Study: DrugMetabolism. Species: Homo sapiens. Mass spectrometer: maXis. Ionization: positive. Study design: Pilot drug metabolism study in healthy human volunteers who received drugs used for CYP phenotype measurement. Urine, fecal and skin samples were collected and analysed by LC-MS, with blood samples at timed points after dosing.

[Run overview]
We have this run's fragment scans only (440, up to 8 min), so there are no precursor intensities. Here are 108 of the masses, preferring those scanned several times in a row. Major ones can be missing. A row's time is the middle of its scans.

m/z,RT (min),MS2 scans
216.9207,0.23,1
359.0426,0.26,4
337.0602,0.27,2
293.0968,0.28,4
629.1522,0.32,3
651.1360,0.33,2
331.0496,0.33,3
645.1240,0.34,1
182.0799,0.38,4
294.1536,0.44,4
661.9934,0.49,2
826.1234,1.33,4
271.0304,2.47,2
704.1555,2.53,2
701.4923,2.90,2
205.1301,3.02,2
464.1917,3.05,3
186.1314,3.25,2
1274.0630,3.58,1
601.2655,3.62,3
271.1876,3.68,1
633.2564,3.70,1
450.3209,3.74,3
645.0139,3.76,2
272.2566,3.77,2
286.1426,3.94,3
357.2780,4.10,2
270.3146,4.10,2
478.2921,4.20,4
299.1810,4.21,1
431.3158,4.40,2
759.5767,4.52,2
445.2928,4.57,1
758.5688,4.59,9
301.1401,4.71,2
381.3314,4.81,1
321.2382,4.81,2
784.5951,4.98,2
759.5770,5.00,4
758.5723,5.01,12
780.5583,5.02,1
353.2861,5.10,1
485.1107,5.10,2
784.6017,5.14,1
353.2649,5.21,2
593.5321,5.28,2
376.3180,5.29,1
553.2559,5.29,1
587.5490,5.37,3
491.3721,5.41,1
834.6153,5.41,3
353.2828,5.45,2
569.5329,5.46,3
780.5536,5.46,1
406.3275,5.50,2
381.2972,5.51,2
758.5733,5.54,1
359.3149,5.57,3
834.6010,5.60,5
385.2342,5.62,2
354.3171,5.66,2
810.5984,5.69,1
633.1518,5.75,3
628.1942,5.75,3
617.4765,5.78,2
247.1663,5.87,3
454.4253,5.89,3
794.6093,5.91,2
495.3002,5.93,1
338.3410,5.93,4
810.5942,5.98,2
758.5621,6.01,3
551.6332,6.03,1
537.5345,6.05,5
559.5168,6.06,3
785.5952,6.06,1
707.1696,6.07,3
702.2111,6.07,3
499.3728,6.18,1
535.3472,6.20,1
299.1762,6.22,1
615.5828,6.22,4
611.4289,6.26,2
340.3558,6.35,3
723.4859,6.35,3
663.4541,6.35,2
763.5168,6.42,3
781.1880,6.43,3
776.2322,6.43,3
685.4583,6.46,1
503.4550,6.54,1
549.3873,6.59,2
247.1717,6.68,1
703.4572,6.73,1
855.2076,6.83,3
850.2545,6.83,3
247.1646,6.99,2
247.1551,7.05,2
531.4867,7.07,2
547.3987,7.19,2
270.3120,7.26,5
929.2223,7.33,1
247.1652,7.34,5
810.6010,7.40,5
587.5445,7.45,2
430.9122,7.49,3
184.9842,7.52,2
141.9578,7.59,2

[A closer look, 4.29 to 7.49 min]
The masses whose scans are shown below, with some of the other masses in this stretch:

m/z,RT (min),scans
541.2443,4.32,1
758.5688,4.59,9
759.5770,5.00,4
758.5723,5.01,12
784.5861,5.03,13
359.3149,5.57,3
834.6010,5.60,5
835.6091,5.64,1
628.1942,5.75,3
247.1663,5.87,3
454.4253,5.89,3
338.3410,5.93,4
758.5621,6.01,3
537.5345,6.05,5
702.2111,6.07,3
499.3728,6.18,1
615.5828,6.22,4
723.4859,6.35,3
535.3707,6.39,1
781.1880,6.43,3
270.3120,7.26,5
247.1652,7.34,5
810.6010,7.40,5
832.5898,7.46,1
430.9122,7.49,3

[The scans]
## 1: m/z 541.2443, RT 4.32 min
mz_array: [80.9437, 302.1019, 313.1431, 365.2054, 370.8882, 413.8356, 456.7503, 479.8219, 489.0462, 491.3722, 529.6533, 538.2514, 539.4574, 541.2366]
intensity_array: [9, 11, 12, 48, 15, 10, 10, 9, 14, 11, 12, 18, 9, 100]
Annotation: Ion formula probably C28H38NaO9+. This scan alone may not settle the call.

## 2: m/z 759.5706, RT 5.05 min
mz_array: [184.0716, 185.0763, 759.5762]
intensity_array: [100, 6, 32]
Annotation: Probably PC 34:2, C42H80NO8P, as [M+H]+. The selected precursor is its M+1 isotope peak. Estimated probability 0.88.

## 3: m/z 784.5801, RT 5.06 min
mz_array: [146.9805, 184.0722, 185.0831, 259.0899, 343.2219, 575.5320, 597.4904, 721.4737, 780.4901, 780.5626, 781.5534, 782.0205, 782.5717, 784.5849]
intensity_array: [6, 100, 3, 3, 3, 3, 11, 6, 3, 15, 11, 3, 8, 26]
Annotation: Probably PC 36:3, C44H82NO8P, as [M+H]+. Estimated probability 0.74.
Annotated peaks: m/z 184.0722 C5H15NO4P+ | m/z 784.5849 precursor

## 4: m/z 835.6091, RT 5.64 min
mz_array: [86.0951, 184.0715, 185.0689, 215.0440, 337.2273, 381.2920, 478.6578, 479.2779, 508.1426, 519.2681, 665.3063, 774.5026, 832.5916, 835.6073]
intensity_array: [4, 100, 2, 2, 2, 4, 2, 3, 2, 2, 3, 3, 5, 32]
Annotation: A weak lead: PC 40:6, C48H84NO8P, [M+H]+. The selected precursor is its M+1 isotope peak. Estimated probability 0.61.

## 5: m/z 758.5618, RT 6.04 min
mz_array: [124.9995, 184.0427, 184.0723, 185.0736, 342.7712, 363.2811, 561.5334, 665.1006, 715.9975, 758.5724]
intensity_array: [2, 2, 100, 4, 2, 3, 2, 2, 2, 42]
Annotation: A weak lead: PC 34:2, C42H80NO8P, [M+H]+. Estimated probability 0.51.
Annotated peaks: m/z 184.0723 C5H15NO4P+ | m/z 758.5724 precursor

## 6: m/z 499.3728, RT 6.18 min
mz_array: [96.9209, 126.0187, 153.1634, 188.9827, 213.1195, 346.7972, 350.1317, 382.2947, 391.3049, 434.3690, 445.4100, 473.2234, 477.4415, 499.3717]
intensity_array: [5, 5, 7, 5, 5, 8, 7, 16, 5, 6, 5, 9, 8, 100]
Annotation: Low-mass fragments fit 153.1634 C11H21+, 126.0187 C5H4NO3+.

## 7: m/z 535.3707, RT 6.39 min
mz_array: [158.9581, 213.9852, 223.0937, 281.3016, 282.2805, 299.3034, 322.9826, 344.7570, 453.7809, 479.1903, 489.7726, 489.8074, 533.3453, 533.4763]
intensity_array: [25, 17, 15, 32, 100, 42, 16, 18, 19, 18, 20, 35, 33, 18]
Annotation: Ion formula probably C33H52NaO4+. Another ion of the same compound would help confirm this. Some main peaks are unassigned, so the spectrum may be mixed.

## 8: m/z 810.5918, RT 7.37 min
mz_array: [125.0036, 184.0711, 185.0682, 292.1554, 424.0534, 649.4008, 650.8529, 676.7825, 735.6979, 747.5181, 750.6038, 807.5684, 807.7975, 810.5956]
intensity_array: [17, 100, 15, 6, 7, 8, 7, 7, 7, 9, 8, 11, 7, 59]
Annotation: C46H85NO8P+; most likely C46H84NO8P as [M+H]+. No structure assigned. This scan alone may not settle the call. Estimated probability 0.85.
Annotated peaks: m/z 184.0711 C5H15NO4P+ | m/z 292.1554 C16H22NO4+

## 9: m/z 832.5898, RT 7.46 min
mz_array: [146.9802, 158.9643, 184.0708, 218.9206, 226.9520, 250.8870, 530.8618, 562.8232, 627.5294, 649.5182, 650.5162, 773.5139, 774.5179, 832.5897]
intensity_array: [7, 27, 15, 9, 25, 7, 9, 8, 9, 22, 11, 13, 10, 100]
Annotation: The ion is C48H83NO8P+. This scan alone may not settle the call.

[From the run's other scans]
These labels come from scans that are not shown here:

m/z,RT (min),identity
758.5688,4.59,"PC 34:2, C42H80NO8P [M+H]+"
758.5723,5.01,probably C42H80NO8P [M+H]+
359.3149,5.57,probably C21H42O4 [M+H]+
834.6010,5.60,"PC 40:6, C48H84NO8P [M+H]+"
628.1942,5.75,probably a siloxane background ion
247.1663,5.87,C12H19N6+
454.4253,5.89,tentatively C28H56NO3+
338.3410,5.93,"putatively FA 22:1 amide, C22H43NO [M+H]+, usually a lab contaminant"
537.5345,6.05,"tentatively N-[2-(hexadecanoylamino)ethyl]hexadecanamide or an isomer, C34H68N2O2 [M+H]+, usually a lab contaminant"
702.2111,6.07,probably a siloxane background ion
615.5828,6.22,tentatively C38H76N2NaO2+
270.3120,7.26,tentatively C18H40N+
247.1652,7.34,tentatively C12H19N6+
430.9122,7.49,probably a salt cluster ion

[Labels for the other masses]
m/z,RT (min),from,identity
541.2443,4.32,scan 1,tentatively C28H38NaO9+
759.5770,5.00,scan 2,perhaps an isotope peak of C42H81NO8P+
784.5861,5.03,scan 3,"likely PC 36:3, C44H82NO8P [M+H]+"
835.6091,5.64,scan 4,perhaps an isotope peak of C48H85NO8P+
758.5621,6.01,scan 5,"tentatively PC 34:2, C42H80NO8P [M+H]+"
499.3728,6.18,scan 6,unlabelled
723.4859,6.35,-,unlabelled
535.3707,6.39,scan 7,tentatively C33H52NaO4+ (the spectrum may be mixed)
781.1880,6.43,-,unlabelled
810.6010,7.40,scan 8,probably C46H84NO8P [M+H]+
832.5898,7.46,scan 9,probably C48H83NO8P+